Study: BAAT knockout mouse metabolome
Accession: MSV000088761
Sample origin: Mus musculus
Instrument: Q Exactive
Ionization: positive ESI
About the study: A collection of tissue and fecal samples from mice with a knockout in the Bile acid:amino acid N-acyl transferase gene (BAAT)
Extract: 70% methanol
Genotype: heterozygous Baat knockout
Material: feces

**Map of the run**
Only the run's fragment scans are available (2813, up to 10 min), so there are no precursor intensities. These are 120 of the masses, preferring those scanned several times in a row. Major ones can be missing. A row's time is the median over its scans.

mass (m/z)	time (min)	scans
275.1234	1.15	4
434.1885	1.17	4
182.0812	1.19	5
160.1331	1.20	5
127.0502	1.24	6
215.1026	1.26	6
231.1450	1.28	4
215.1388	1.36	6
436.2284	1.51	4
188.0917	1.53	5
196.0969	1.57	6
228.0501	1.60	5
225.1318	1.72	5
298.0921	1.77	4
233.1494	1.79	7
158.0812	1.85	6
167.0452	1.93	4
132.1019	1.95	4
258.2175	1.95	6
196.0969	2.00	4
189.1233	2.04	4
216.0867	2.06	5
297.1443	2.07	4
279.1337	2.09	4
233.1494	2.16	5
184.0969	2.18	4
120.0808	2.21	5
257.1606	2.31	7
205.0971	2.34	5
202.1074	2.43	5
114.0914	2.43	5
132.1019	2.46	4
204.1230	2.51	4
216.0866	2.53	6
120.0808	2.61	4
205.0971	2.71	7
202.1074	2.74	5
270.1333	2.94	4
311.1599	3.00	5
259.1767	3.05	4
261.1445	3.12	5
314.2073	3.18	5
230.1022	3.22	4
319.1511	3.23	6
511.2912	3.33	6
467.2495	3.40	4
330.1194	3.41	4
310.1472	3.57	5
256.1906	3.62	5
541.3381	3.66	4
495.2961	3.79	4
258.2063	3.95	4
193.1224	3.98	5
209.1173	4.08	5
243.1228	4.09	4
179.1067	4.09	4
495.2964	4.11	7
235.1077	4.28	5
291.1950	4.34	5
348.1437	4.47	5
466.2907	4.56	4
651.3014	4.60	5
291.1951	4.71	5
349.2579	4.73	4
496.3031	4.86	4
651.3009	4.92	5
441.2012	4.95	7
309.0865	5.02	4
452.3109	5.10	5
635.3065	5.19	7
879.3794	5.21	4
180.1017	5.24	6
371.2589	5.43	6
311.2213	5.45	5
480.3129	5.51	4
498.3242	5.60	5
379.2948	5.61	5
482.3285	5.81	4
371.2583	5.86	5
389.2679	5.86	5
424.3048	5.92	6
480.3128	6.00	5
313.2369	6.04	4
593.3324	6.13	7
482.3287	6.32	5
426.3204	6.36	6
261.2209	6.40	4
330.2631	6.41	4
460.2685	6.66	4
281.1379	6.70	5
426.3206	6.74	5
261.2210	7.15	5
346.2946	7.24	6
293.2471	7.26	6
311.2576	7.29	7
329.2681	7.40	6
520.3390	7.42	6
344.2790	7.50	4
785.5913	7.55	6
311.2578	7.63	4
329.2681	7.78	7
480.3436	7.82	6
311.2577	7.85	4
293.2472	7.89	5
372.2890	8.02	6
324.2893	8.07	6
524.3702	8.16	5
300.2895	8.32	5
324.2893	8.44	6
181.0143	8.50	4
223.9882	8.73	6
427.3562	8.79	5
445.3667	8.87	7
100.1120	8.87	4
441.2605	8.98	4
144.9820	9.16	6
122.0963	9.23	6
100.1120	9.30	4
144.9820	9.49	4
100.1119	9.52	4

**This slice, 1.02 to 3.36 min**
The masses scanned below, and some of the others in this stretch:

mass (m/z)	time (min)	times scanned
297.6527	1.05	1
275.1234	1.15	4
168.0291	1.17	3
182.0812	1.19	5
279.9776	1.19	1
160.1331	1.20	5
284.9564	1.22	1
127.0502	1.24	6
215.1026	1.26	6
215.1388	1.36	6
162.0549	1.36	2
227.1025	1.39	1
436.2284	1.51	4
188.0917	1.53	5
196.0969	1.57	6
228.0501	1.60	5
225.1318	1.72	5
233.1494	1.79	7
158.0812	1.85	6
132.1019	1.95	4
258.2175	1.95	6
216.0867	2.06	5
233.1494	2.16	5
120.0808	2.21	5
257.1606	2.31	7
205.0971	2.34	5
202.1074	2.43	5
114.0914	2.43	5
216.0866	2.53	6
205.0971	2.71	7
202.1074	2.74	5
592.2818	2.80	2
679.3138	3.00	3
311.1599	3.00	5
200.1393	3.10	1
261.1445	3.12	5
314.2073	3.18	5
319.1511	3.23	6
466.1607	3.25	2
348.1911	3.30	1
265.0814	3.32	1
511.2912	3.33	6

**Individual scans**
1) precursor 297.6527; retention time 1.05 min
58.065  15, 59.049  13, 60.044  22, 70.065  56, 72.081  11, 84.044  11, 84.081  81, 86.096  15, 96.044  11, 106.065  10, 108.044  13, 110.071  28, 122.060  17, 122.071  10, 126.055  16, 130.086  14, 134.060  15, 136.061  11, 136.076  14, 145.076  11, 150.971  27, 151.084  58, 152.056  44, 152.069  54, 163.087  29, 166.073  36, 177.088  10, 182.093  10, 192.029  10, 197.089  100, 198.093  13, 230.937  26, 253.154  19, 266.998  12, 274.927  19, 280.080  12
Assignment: Fragments with one fitting formula: 96.044 C5H6NO+, 86.096 C5H12N+, 84.081 C5H10N+, 84.044 C4H6NO+, 72.081 C4H10N+, 70.065 C4H8N+, 60.044 C2H6NO+, 59.049 C3H7O+, 58.065 C3H8N+. Often a marker: 84.081 (lysine or pipecolate immonium), 70.065 (proline immonium); isomers are possible.

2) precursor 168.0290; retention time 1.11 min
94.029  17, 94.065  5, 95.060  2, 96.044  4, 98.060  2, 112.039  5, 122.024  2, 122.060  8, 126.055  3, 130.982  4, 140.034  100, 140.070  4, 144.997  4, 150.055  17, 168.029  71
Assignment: Likely formula C7H5NO4 ([M+H]+, ion C7H6NO4+). This scan alone may not settle the call.
Peak formulas, by exact mass:
  94.029 C5H4NO+ (C2H2O3 lost)
  96.044 C5H6NO+ (C2O3 lost)
  112.039 C5H6NO2+ (C2O2 lost)
  140.034 C6H6NO3+ (CO lost)
  168.029 precursor
Candidates for C7H5NO4 [M+H]+, with the chance of each:
  2,6-Pyridinedicarboxylic acid, O=C(O)c1cccc(C(=O)O)n1: 11%
  Lutidinic acid, O=C(O)c1ccnc(C(=O)O)c1: 7%
  Dinicotinic acid, O=C(O)c1cncc(C(=O)O)c1: 4%
  6-formyl-4-oxo-1H-pyridine-2-carboxylic acid, O=Cc1cc(=O)cc(C(=O)O)[nH]1: 3%
  other: 75%

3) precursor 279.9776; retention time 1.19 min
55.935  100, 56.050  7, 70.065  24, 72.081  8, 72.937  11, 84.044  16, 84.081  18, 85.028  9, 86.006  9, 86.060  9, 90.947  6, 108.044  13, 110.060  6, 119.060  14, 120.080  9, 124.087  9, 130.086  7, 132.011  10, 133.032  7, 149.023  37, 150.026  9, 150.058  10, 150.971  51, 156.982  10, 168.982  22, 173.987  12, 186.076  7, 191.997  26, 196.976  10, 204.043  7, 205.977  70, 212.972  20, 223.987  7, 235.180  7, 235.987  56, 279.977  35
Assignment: Probably not a sample metabolite as such: iron adduct ion, FeC12H6N3O2+.

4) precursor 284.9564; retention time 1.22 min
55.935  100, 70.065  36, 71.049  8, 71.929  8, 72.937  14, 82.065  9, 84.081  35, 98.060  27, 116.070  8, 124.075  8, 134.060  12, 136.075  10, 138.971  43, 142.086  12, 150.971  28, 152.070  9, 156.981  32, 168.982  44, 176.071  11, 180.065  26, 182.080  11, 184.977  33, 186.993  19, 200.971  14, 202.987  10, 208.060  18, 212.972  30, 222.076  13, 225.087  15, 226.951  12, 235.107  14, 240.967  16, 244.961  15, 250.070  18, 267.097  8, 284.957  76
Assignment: Probably not a sample metabolite as such: iron adduct ion, FeC8H7NO7+.

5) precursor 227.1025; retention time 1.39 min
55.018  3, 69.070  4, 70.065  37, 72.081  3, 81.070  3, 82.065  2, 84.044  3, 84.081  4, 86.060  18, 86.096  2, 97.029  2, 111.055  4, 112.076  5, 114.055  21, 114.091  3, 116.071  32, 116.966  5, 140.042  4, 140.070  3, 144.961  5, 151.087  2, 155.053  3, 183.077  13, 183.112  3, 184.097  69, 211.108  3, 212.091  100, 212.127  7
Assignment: Ion formula C10H15N2O4+; adduct and structure open. Likely class: Carboxylic acids and derivatives.
Peak formulas, by exact mass:
  70.065 C4H8N+
  84.081 C5H10N+
  86.060 C4H8NO+
  111.055 C5H7N2O+
  112.076 C6H10NO+
  114.055 C5H8NO2+
  116.071 C5H10NO2+
  183.077 C8H11N2O3+ (C2H4O lost)
  184.097 C9H14NO3+ (HNCO lost)

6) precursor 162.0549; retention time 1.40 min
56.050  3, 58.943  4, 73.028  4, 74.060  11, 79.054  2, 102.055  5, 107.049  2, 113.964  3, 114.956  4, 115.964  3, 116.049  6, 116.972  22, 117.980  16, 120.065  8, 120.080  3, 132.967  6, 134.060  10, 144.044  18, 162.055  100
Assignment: Likely formula C9H7NO2 ([M+H]+, ion C9H8NO2+).

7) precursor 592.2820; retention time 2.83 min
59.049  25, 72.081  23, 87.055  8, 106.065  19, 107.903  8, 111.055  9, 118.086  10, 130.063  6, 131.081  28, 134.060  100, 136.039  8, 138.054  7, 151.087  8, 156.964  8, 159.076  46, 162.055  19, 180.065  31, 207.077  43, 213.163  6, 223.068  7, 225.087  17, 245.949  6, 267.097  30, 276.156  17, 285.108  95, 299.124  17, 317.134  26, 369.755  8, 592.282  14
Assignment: Fragments with one fitting formula: 159.076 C6H11N2O3+, 131.081 C5H11N2O2+, 118.086 C5H12NO2+, 111.055 C5H7N2O+, 106.065 C7H8N+, 87.055 C3H7N2O+, 72.081 C4H10N+, 59.049 C3H7O+.

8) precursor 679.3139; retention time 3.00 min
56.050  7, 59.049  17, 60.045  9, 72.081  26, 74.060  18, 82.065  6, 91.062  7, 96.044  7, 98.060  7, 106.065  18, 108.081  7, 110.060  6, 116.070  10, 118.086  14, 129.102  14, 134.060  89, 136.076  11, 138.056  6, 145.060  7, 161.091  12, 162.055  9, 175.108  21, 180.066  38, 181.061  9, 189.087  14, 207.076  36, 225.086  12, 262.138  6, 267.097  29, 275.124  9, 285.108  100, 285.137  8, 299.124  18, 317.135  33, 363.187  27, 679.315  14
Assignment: Fragments with one fitting formula: 161.091 C6H13N2O3+, 145.060 C5H9N2O3+, 136.076 C8H10NO+, 129.102 C6H13N2O+, 118.086 C5H12NO2+, 116.070 C5H10NO2+, 110.060 C6H8NO+, 108.081 C7H10N+, 106.065 C7H8N+, 98.060 C5H8NO+, 96.044 C5H6NO+, 82.065 C5H8N+, 74.060 C3H8NO+, 72.081 C4H10N+, 60.045 C2H6NO+, 59.049 C3H7O+, 56.050 C3H6N+.

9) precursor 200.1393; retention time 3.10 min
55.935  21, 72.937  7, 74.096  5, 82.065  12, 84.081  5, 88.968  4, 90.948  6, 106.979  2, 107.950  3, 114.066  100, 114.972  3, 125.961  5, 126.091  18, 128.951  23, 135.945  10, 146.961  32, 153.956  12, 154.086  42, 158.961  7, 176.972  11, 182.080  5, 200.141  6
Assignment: Fragments with one fitting formula: 154.086 C8H12NO2+, 126.091 C7H12NO+, 114.066 C4H8N3O+, 82.065 C5H8N+.

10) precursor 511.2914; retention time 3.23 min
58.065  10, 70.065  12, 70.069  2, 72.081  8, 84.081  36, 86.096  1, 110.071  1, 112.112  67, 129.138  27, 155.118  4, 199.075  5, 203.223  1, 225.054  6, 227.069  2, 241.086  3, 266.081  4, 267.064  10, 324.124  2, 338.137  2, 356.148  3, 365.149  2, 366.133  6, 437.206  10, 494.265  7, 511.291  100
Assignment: Ion formula probably C28H39N4O5+. Another ion of the same compound would help confirm this.
Peak formulas, by exact mass:
  58.065 C3H8N+
  70.065 C4H8N+
  72.081 C4H10N+
  84.081 C5H10N+
  112.112 C7H14N+
  129.138 C7H17N2+
  155.118 C8H15N2O+
  199.075 C13H11O2+
  225.054 C14H9O3+
  241.086 C15H13O3+
  266.081 C16H12NO3+
  267.064 C16H11O4+
  366.133 C21H20NO5+
  437.206 C25H29N2O5+ (C3H10N2 lost)
  494.265 C28H36N3O5+ (NH3 lost)
  511.291 precursor

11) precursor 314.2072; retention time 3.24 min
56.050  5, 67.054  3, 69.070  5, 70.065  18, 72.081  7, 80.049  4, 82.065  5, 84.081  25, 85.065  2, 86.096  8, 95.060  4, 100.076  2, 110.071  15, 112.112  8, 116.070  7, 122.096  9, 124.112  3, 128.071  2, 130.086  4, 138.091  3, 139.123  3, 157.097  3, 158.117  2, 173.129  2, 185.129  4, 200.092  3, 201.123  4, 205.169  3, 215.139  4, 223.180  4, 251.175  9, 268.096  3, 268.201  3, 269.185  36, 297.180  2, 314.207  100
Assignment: Ion formula C15H28N3O4+; adduct and structure open. This scan alone may not settle the call.
Peak formulas, by exact mass:
  56.050 C3H6N+
  67.054 C5H7+
  69.070 C5H9+
  70.065 C4H8N+
  72.081 C4H10N+
  80.049 C5H6N+
  82.065 C5H8N+
  84.081 C5H10N+
  85.065 C5H9O+
  86.096 C5H12N+
  95.060 C5H7N2+
  100.076 C5H10NO+
  110.071 C5H8N3+
  112.112 C7H14N+
  116.070 C5H10NO2+
  122.096 C8H12N+
  124.112 C8H14N+
  128.071 C6H10NO2+
  130.086 C6H12NO2+
  138.091 C8H12NO+
  139.123 C8H15N2+
  157.097 C7H13N2O2+
  158.117 C8H16NO2+
  173.129 C8H17N2O2+
  185.129 C9H17N2O2+
  200.092 C9H14NO4+
  201.123 C9H17N2O3+
  205.169 C13H21N2+
  215.139 C10H19N2O3+ (C5H9NO lost)
  223.180 C13H23N2O+ (C2H5NO3 lost)
  251.175 C14H23N2O2+ (CH5NO2 lost)
  268.201 C14H26N3O2+ (CH2O2 lost)
  269.185 C14H25N2O3+ (CH3NO lost)
  297.180 C15H25N2O4+ (NH3 lost)
  314.207 precursor

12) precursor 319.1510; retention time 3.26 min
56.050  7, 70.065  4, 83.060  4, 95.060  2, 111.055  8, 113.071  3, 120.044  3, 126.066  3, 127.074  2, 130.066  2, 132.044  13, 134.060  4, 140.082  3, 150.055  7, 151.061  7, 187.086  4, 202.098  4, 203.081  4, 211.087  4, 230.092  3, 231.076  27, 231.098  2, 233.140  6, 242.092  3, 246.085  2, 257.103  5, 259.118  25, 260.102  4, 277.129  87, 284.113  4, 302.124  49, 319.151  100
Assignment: Ion formula probably C14H19N6O3+. This scan alone may not settle the call.
Peak formulas, by exact mass:
  56.050 C3H6N+
  70.065 C4H8N+
  83.060 C4H7N2+
  111.055 C5H7N2O+
  132.044 C8H6NO+
  134.060 C8H8NO+
  150.055 C8H8NO2+
  151.061 C6H7N4O+
  187.086 C11H11N2O+
  202.098 C11H12N3O+
  203.081 C11H11N2O2+
  231.076 C12H11N2O3+ (C2H8N4 lost)
  233.140 C12H17N4O+ (C2H2N2O2 lost)
  257.103 C13H13N4O2+ (CH6N2O lost)
  259.118 C13H15N4O2+ (CH4N2O lost)
  260.102 C13H14N3O3+ (CH5N3 lost)
  277.129 C13H17N4O3+ (CH2N2 lost)
  284.113 C14H14N5O2+ (H2O + NH3 lost)
  302.124 C14H16N5O3+ (NH3 lost)
  319.151 precursor

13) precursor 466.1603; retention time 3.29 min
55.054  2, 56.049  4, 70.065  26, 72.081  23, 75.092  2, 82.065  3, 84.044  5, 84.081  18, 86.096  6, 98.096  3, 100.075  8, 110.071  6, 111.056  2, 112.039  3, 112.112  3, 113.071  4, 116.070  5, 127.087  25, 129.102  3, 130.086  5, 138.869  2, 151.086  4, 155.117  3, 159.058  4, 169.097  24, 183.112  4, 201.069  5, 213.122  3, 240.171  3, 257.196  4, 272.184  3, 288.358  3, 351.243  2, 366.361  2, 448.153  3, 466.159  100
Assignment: Tentative formulas, best first: C24H24N3O7+, score 0.88. If right, neutral C24H23N3O7, [M+H]+. Under C24H24N3O7+: fragment formulas: 213.122 C10H17N2O3+, 183.112 C9H15N2O2+, 169.097 C8H13N2O2+, 151.086 C8H11N2O+, 130.086 C6H12NO2+, 129.102 C6H13N2O+, 127.087 C6H11N2O+, 116.070 C5H10NO2+, 113.071 C5H9N2O+, 112.112 C7H14N+, 112.039 C5H6NO2+, 111.056 C5H7N2O+, 110.071 C5H8N3+, 100.075 C5H10NO+, 98.096 C6H12N+, 86.096 C5H12N+, 84.081 C5H10N+, 84.044 C4H6NO+, 82.065 C5H8N+, 75.092 C3H11N2+, 72.081 C4H10N+, 70.065 C4H8N+, 56.049 C3H6N+, 55.054 C4H7+.

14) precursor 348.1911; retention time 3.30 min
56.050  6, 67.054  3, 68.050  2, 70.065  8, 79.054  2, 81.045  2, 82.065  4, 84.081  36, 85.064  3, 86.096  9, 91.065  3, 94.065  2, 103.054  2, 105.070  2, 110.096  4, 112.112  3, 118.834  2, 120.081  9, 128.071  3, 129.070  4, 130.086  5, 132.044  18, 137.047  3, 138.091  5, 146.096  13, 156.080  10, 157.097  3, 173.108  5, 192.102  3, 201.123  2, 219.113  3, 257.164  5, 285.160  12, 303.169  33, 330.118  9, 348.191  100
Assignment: Ion formula probably C18H26N3O4+. Another ion of the same compound would help confirm this.
Peak formulas, by exact mass:
  56.050 C3H6N+
  67.054 C5H7+
  68.050 C4H6N+
  70.065 C4H8N+
  79.054 C6H7+
  81.045 C4H5N2+
  82.065 C5H8N+
  84.081 C5H10N+
  85.064 C5H9O+
  86.096 C5H12N+
  94.065 C6H8N+
  103.054 C8H7+
  105.070 C8H9+
  110.096 C7H12N+
  112.112 C7H14N+
  120.081 C8H10N+
  128.071 C6H10NO2+
  129.070 C10H9+
  130.086 C6H12NO2+
  132.044 C8H6NO+
  138.091 C8H12NO+
  146.096 C10H12N+
  156.080 C11H10N+
  157.097 C7H13N2O2+
  173.108 C11H13N2+
  192.102 C11H14NO2+
  201.123 C9H17N2O3+
  219.113 C12H15N2O2+
  257.164 C16H21N2O+ (C2H5NO3 lost)
  285.160 C17H21N2O2+ (CH5NO2 lost)
  303.169 C17H23N2O3+ (CH3NO lost)
  348.191 precursor

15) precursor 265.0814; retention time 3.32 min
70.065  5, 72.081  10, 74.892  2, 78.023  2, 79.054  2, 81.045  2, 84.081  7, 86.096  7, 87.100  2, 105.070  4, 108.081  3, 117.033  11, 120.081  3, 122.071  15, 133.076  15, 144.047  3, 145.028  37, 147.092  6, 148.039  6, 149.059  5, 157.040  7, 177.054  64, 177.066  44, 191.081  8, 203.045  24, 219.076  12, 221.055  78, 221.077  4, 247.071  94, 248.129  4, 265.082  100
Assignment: Likely temodox, Cc1c(C(=O)OCCO)[n+]([O-])c2ccccc2[n+]1[O-] (C12H12N2O5, [M+H]+). Likely class: Diazanaphthalenes.
Peak formulas, by exact mass:
  70.065 C4H8N+
  105.070 C8H9+
  117.033 C8H5O+
  133.076 C8H9N2+
  145.028 C9H5O2+
  147.092 C9H11N2+
  148.039 C8H6NO2+
  149.059 C9H9O2+
  157.040 C9H5N2O+
  177.054 C10H9O3+ (C2H4N2O2 lost)
  177.066 C9H9N2O2+ (*c1c(C)[n+]([O-])c2ccccc2[n+]1[O-])
  191.081 C10H11N2O2+ (C2H2O3 lost)
  203.045 C10H7N2O3+ (*C(=O)c1c(C)[n+]([O-])c2ccccc2[n+]1[O-])
  219.076 C11H11N2O3+ (CH2O2 lost)
  221.055 C10H9N2O4+ (C2H4O lost)
  247.071 C12H11N2O4+ (H2O lost)
  265.082 precursor
Candidates for C12H12N2O5 [M+H]+, with the chance of each:
  temodox, Cc1c(C(=O)OCCO)[n+]([O-])c2ccccc2[n+]1[O-]: 73%
  other: 27%

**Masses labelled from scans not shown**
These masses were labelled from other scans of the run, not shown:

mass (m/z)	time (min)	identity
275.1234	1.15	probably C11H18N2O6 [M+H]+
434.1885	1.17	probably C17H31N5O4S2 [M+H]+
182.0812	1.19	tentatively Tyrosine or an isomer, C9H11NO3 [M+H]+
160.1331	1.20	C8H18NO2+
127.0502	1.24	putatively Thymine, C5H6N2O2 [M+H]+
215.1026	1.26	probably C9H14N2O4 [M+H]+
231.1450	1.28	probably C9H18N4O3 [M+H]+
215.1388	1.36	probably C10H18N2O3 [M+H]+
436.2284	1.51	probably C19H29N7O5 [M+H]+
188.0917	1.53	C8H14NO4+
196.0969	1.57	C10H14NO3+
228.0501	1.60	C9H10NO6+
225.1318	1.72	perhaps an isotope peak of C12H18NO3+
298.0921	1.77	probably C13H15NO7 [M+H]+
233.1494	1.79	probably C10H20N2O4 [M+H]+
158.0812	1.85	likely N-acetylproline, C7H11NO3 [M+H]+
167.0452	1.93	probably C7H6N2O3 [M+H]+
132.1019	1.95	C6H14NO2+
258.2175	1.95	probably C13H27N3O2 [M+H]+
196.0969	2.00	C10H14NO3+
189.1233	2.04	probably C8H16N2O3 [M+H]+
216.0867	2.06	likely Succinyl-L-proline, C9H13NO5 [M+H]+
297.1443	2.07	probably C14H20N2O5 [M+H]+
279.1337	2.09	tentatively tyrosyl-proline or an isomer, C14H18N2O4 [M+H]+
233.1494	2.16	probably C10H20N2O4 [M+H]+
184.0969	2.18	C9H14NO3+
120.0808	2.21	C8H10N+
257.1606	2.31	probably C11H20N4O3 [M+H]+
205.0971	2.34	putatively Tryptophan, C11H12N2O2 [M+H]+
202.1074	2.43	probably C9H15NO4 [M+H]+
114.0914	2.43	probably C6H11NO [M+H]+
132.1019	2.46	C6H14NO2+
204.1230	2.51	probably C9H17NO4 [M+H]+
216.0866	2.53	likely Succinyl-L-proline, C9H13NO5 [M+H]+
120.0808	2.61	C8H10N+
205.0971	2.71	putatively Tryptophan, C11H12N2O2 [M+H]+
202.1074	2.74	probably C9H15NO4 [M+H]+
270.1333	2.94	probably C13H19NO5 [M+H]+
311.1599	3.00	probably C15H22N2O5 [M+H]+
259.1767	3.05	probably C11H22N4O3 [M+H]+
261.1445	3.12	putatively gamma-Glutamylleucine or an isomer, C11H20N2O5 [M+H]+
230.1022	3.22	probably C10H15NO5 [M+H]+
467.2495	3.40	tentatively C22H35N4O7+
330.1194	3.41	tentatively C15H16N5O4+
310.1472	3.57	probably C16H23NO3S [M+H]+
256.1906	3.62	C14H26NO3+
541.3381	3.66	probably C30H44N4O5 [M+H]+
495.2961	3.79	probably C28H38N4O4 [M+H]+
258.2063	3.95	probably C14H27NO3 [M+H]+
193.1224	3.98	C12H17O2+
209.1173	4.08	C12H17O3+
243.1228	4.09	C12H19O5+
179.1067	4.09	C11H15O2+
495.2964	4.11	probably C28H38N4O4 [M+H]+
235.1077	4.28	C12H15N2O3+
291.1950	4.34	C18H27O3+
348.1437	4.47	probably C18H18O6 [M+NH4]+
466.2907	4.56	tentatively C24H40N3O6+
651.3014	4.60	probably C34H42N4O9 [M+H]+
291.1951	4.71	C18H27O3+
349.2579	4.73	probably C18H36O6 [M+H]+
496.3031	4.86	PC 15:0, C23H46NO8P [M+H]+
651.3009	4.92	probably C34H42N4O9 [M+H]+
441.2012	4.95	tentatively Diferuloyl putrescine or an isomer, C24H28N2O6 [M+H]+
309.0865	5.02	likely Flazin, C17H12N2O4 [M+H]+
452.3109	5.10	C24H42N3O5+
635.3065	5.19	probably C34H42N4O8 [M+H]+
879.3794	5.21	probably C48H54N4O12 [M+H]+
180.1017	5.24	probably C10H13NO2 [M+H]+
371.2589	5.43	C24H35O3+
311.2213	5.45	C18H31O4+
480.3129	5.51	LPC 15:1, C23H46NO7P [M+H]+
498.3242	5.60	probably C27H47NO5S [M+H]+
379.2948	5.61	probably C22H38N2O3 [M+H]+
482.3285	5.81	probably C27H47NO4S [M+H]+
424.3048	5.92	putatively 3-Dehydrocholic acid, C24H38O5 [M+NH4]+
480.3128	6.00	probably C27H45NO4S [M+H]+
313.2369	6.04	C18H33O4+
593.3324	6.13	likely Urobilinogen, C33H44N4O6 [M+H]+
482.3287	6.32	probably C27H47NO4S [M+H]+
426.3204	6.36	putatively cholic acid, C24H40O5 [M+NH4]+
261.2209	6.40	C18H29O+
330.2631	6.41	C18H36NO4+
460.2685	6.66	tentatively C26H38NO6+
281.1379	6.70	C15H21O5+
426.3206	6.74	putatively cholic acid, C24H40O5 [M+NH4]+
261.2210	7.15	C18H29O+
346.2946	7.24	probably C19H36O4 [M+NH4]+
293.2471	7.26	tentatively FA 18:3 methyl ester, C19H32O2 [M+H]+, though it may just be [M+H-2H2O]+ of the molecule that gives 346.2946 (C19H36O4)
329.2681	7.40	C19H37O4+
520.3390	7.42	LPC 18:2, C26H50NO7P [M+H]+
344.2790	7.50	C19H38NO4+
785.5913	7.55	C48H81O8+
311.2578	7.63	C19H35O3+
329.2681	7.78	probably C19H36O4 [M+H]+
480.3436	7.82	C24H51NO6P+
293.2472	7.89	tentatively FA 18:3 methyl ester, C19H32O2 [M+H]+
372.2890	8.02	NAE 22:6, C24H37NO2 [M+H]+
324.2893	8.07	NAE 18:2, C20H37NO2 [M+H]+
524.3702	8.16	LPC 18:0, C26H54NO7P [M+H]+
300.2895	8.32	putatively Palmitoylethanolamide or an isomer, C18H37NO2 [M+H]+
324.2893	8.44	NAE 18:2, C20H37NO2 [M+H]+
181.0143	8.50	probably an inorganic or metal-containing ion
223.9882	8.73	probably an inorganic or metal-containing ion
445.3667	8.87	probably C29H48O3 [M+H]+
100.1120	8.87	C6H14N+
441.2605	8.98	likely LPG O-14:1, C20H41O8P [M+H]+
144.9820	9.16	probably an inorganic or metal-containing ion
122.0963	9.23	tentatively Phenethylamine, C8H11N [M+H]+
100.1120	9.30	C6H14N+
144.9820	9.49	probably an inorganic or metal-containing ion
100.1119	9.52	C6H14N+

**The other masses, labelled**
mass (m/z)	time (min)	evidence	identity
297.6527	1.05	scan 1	not assigned
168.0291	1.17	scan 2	probably C7H5NO4 [M+H]+
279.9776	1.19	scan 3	probably an iron adduct ion
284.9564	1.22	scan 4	probably an iron adduct ion
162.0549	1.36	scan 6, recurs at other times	probably C9H7NO2 [M+H]+ (perhaps background, or a peak's tail)
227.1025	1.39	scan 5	C10H15N2O4+
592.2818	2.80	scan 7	not assigned
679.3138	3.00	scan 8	not assigned
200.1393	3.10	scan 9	not assigned
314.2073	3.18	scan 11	probably C15H28N3O4+
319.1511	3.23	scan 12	tentatively C14H19N6O3+
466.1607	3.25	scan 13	not assigned
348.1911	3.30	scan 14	tentatively C18H26N3O4+
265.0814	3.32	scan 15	likely temodox, C12H12N2O5 [M+H]+
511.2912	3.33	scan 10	tentatively C28H39N4O5+
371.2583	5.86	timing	probably [M+H-2H2O]+ of the molecule that gives 424.3048 (putatively 3-Dehydrocholic acid)
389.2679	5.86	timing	probably [M+H-H2O]+ of the molecule that gives 424.3048 (putatively 3-Dehydrocholic acid)
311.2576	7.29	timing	probably [M+H-H2O]+ of the molecule that gives 346.2946 (C19H36O4)
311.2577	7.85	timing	probably [M+H-H2O]+ of the molecule that gives 329.2681 (C19H36O4)
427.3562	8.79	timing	probably [M+H-H2O]+ of the molecule that gives 445.3667 (C29H48O3)

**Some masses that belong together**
- At 5.92 min, 3 masses probably come from one molecule, putatively 3-Dehydrocholic acid (C24H38O5): 424.3048 [M+NH4]+, 389.2679 [M+H-H2O]+ and 371.2583 [M+H-2H2O]+.
- At 7.24 min, 2 masses probably come from one molecule, C19H36O4: 346.2946 [M+NH4]+ and 311.2576 [M+H-H2O]+.
- At 7.78 min, 2 masses probably come from one molecule, C19H36O4: 329.2681 [M+H]+ and 311.2577 [M+H-H2O]+.
- At 8.87 min, 2 masses probably come from one molecule, C29H48O3: 445.3667 [M+H]+ and 427.3562 [M+H-H2O]+.